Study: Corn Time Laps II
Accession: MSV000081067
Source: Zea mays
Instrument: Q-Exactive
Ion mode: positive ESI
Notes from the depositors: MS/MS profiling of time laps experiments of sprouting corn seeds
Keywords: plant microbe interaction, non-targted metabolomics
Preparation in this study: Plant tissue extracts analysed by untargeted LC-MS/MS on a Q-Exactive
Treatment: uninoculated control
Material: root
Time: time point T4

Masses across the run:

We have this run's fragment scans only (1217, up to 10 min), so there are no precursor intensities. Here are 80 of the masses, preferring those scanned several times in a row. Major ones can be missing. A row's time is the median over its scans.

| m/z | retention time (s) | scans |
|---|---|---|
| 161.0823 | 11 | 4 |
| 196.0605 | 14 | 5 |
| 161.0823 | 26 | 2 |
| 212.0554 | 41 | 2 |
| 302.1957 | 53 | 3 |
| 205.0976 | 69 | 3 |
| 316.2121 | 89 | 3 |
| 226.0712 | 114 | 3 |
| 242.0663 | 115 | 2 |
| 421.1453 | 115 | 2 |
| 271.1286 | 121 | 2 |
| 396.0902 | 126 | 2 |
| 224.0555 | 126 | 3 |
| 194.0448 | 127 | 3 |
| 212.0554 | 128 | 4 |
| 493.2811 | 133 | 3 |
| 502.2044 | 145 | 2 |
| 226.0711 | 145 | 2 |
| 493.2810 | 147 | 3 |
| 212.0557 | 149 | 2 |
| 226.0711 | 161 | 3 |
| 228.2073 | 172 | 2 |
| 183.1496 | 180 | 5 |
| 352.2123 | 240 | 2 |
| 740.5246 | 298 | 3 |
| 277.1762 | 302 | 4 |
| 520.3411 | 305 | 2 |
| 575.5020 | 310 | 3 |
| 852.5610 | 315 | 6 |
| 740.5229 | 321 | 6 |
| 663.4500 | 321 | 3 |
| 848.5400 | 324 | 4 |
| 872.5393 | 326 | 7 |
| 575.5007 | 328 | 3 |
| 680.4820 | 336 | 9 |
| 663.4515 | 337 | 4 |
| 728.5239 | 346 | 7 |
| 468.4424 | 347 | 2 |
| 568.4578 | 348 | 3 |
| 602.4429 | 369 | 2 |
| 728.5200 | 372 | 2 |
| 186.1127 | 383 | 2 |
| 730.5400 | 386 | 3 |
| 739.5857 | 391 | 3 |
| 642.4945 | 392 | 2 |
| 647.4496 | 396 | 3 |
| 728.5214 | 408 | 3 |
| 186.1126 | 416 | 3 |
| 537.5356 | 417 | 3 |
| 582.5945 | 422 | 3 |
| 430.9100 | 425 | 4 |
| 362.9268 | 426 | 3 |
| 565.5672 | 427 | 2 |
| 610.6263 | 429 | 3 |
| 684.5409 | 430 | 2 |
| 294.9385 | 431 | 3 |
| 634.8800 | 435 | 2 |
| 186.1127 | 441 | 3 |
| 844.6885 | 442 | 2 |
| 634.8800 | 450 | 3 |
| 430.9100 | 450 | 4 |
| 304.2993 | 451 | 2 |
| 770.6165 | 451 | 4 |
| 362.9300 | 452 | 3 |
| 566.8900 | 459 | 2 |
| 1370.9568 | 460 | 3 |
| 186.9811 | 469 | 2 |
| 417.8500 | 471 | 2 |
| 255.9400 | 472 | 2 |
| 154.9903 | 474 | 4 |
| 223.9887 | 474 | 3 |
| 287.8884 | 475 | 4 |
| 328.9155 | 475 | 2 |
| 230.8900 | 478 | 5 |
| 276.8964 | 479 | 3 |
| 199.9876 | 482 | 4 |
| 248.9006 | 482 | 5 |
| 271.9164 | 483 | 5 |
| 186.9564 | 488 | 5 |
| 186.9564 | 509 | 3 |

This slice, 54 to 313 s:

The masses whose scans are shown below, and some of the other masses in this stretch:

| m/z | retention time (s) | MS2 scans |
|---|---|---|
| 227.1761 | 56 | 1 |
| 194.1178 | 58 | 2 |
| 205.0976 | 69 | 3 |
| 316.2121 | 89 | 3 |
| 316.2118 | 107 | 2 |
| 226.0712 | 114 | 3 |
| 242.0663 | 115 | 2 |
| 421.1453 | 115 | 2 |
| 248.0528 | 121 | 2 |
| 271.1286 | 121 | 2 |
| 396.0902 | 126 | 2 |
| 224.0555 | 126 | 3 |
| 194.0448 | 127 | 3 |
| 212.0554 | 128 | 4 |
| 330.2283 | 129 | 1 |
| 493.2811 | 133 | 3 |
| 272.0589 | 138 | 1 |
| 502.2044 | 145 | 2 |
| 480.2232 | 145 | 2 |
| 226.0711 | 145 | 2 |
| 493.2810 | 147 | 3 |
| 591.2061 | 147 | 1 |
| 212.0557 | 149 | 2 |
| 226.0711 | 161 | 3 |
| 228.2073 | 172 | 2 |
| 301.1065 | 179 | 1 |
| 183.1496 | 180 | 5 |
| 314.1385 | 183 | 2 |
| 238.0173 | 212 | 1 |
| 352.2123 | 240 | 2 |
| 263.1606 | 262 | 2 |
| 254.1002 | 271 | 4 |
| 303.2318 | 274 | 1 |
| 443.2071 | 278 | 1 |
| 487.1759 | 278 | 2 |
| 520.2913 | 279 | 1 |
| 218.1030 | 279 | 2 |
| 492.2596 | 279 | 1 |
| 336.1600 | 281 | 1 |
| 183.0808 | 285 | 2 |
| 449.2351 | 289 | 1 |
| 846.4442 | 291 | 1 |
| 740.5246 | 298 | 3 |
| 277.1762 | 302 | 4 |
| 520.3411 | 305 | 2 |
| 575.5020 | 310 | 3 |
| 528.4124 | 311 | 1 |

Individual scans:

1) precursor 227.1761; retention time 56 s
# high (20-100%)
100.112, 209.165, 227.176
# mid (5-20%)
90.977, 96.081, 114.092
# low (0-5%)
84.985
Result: The ion is C12H23N2O2+. (p = 0.99).
Annotated peaks: 96.081: C6H10N+; 100.112: C6H14N+; 114.092: C6H12NO+; 209.165: C12H21N2O+ (H2O lost); 227.176: precursor

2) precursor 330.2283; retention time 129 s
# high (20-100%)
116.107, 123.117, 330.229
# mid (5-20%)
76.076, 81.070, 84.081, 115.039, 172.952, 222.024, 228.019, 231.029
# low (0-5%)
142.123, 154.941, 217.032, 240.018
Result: Ion C17H32NO5+, likely [M+H]+ of C17H31NO5; structure open. (p = 0.93). Likely class: Fatty Acyls.
Possible structures for C17H31NO5 [M+H]+ (probability): 0.09 COCCN1C(C)(C)CC(OC(=O)CCCC(=O)O)CC1(C)C (in silico); 0.06 COCCN1C(C)(C)CC(OC(=O)CCC(=O)OC)CC1(C)C (in silico); 0.85 none of these
Annotated peaks: 76.076: C3H10NO+; 81.070: C6H9+; 84.081: C5H10N+; 115.039: C5H7O3+; 116.107: C6H14NO+; 123.117: C9H15+; 330.229: precursor

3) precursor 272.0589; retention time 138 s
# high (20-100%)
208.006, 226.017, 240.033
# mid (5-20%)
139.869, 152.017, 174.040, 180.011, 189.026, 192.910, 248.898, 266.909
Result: Best ion formula, uncertain: C11H14NO5S+. (p = 0.65).
Annotated peaks: 152.017: C7H6NOS+; 174.040: C6H8NO5+ (C5H6S lost); 180.011: C8H6NO2S+ (C3H8O3 lost); 208.006: C9H6NO3S+; 226.017: C9H8NO4S+ (C2H6O lost); 240.033: C10H10NO4S+ (CH4O lost)

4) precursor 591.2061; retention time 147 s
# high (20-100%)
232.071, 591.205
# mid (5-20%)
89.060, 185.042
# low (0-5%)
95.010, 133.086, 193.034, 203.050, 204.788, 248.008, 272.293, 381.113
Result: Ion C27H36NaO13+, likely [M+Na]+ of C27H36O13; structure open. (p = 0.92).
Possible structures for C27H36O13 [M+Na]+ (probability): 0.06 Citrusin B, COc1cc(C(O)C(CO)Oc2c(OC)cc(C=CCO)cc2OC)ccc1OC1OC(CO)C(O)C(O)C1O; 0.05 COc1cc(C(O)C(COC2OC(CO)C(O)C(O)C2O)Oc2c(OC)cc(C=CCO)cc2OC)ccc1O; 0.05 Guaiacylglycerol beta-sinapyl ether 7-O-glucoside, COc1cc(C(OC2OC(CO)C(O)C(O)C2O)C(CO)Oc2c(OC)cc(C=CCO)cc2OC)ccc1O; 0.84 none of these
Annotated peaks: 89.060: C4H9O2+; 95.010: C3H4NaO2+; 133.086: C6H13O3+; 185.042: C6H10NaO5+; 193.034: C6H9O7+; 232.071: C11H13NaO4+•; 591.205: precursor

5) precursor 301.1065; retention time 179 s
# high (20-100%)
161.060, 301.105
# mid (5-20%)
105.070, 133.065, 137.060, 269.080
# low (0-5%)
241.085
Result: Formula only (level 4): C17H16O5, [M+H]+.
Annotated peaks: 105.070: C8H9+; 133.065: C9H9O+; 137.060: C8H9O2+; 161.060: C10H9O2+; 269.080: C16H13O4+ (CH4O lost); 301.105: precursor

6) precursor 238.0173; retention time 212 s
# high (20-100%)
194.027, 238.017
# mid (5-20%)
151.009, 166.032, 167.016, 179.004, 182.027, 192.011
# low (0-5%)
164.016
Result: The ion is C10H8NO4S+. (p = 0.99).
Annotated peaks: 164.016: C8H6NOS+ (C2H2O3 lost); 166.032: C8H8NOS+ (C2O3 lost); 167.016: C8H7O2S+ (C2HNO2 lost); 179.004: C8H5NO2S+•; 182.027: C8H8NO2S+ (C2O2 lost); 192.011: C9H6NO2S+ (CH2O2 lost); 194.027: C9H8NO2S+ (CO2 lost); 238.017: precursor

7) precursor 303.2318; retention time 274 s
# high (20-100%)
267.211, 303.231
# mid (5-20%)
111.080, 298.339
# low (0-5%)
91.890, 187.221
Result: The ion is C20H31O2+. (p = 0.97).
Annotated peaks: 111.080: C7H11O+; 267.211: C20H27+ (2 H2O lost); 303.231: precursor

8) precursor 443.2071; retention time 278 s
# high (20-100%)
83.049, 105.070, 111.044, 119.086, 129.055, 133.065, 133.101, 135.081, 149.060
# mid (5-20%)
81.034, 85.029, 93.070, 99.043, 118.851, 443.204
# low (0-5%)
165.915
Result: Best ion formula, uncertain: C25H31O7+. (p = 0.70).
Annotated peaks: 81.034: C5H5O+; 83.049: C5H7O+; 85.029: C4H5O2+; 93.070: C7H9+; 99.043: C5H7O2+; 105.070: C8H9+; 111.044: C6H7O2+; 119.086: C9H11+; 129.055: C6H9O3+; 133.065: C9H9O+; 133.101: C10H13+; 135.081: C9H11O+; 149.060: C9H9O2+; 443.204: precursor

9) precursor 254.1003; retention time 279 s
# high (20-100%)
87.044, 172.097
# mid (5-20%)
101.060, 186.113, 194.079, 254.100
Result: Tentatively 2-[acetyl(2-acetyloxyethyl)amino]ethyl acetate, CC(=O)OCCN(CCOC(C)=O)C(C)=O (C10H17NO5, [M+Na]+). (p = 0.65). Likely class: Carboxylic acids and derivatives.
Possible structures for C10H17NO5 [M+Na]+ (probability): 0.65 2-[acetyl(2-acetyloxyethyl)amino]ethyl acetate, CC(=O)OCCN(CCOC(C)=O)C(C)=O; 0.35 none of these
Annotated peaks: 87.044: C4H7O2+; 101.060: C5H9O2+; 172.097: C8H14NO3+ (C2H3NaO2 lost); 186.113: C9H16NO3+ (CHNaO2 lost); 194.079: C8H13NNaO3+ (C2H4O2 lost); 254.100: precursor

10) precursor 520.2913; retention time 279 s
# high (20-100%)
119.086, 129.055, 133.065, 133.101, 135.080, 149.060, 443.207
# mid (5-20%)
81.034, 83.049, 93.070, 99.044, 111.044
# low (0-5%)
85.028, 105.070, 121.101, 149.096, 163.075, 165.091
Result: Ion C28H42NO8+, likely [M+NH4]+ of C28H38O8; structure open. (p = 0.79).
Annotated peaks: 81.034: C5H5O+; 83.049: C5H7O+; 85.028: C4H5O2+; 93.070: C7H9+; 99.044: C5H7O2+; 105.070: C8H9+; 111.044: C6H7O2+; 119.086: C9H11+; 129.055: C6H9O3+; 133.065: C9H9O+; 133.101: C10H13+; 135.080: C9H11O+; 149.060: C9H9O2+; 149.096: C10H13O+; 443.207: C25H31O7+

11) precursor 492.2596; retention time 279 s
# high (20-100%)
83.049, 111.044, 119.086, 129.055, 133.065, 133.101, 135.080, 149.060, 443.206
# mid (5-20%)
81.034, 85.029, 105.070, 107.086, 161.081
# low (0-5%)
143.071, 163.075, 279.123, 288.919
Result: Ion C26H38NO8+, likely [M+NH4]+ of C26H34O8; structure open. (p = 0.86).
Annotated peaks: 81.034: C5H5O+; 83.049: C5H7O+; 85.029: C4H5O2+; 105.070: C8H9+; 107.086: C8H11+; 111.044: C6H7O2+; 119.086: C9H11+; 129.055: C6H9O3+; 133.065: C9H9O+; 133.101: C10H13+; 135.080: C9H11O+; 149.060: C9H9O2+; 161.081: C7H13O4+; 163.075: C10H11O2+; 279.123: C15H19O5+; 443.206: C25H31O7+

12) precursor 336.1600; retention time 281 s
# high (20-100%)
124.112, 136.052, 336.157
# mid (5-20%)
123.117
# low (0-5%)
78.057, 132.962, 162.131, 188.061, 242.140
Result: By mass alone: 124.112 C8H14N+, 123.117 C9H15+. No formula scored well. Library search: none.

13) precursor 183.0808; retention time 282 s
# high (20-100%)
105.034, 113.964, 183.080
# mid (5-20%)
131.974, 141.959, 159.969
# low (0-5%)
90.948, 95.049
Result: Likely Benzophenone, O=C(c1ccccc1)c1ccccc1 (C13H10O, [M+H]+). (p = 0.79). Likely class: Benzene and substituted derivatives.
Possible structures for C13H10O [M+H]+ (probability): 0.79 Benzophenone, O=C(c1ccccc1)c1ccccc1; 0.21 none of these
Annotated peaks: 95.049: C6H7O+ (C7H4 lost); 105.034: C7H5O+ benzoyl; 183.080: precursor

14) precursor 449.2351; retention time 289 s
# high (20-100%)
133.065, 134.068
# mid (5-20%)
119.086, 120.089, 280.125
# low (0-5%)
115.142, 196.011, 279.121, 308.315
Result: Best ion formula, uncertain: C24H34NO7+. What was isolated is the M+1 isotope of that ion. (p = 0.50)

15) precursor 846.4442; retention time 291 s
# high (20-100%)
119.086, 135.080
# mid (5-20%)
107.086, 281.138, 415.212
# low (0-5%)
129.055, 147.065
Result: By mass alone: 135.080 C9H11O+, 119.086 C9H11+, 107.086 C8H11+. No formula scored well. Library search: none.

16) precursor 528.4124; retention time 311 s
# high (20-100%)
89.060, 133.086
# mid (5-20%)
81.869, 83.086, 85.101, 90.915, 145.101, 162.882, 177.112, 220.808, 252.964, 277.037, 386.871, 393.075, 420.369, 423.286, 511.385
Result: Ion C26H58NO9+, likely [M+NH4]+ of C26H54O9; structure open. (p = 0.92). Likely class: Organooxygen compounds.
Possible structures for C26H54O9 [M+NH4]+ (probability): 0.47 CCCCCCCCCCOCCOCCOCCOCCOCCOCCOCCOCCO; 0.08 CC(C)CCCCCCCOCCOCCOCCOCCOCCOCCOCCOCCO; 0.04 CCCCCC(CCC)COCCOCCOCCOCCOCCOCCOCCOCCO; 0.41 none of these
Annotated peaks: 83.086: C6H11+; 85.101: C6H13+; 89.060: C4H9O2+; 133.086: C6H13O3+; 145.101: C11H13+; 177.112: C8H17O4+; 420.369: C23H50NO5+; 511.385: C26H55O9+ (NH3 lost)

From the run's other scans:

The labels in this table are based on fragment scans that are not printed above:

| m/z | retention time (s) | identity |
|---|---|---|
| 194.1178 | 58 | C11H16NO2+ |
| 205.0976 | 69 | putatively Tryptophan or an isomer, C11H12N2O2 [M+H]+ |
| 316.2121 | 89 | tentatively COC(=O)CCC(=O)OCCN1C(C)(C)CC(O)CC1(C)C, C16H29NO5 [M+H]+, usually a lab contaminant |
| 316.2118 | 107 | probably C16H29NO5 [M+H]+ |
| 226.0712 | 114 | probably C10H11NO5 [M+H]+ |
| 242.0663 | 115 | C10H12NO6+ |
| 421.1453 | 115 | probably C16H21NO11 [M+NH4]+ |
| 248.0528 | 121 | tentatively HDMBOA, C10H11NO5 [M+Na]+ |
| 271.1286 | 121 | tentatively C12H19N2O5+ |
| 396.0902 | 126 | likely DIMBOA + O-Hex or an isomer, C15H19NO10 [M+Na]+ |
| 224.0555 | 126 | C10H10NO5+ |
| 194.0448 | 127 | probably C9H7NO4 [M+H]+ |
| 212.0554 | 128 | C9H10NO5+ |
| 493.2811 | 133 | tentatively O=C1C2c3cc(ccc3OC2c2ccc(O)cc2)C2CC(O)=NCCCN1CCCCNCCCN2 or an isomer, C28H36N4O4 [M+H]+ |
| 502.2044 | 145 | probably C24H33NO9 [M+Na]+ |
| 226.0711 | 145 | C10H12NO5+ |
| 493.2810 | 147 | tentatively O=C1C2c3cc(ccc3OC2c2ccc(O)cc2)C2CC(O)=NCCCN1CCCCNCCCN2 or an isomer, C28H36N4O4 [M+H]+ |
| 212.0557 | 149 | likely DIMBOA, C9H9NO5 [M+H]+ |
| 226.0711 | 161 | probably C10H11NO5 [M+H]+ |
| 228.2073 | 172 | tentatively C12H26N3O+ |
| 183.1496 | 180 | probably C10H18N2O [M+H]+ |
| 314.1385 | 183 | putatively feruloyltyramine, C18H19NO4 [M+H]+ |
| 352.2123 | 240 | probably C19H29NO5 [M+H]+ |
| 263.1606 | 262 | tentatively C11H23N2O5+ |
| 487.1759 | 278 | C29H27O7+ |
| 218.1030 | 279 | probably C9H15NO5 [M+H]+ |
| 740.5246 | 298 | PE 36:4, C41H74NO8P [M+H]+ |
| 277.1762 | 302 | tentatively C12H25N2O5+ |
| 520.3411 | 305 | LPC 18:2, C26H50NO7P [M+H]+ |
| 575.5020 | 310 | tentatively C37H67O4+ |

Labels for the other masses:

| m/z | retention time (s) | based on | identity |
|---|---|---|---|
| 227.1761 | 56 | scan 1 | C12H23N2O2+ |
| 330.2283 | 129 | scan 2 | probably C17H31NO5 [M+H]+ |
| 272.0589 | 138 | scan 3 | tentatively C11H14NO5S+ |
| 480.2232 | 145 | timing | probably [M+H]+ of the molecule that gives 502.2044 (C24H33NO9) |
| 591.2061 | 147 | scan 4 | probably C27H36O13 [M+Na]+ |
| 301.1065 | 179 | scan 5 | probably C17H16O5 [M+H]+ |
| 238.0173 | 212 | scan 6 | C10H8NO4S+ |
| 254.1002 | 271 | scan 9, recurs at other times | tentatively 2-[acetyl(2-acetyloxyethyl)amino]ethyl acetate, C10H17NO5 [M+Na]+, usually a lab contaminant (perhaps background, or a peak's tail) |
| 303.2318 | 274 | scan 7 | C20H31O2+ |
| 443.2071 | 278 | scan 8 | tentatively C25H31O7+ |
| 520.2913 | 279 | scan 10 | probably C28H38O8 [M+NH4]+ |
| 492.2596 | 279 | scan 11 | probably C26H34O8 [M+NH4]+ |
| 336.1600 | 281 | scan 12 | unknown |
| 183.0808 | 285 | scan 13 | likely Benzophenone, C13H10O [M+H]+, usually a lab contaminant |
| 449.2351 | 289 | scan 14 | perhaps an isotope peak of C24H34NO7+ |
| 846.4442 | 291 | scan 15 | unknown |
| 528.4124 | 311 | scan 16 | probably C26H54O9 [M+NH4]+ |

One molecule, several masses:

- At 145 s, 2 masses probably come from one molecule, C24H33NO9: 502.2044 [M+Na]+ and 480.2232 [M+H]+.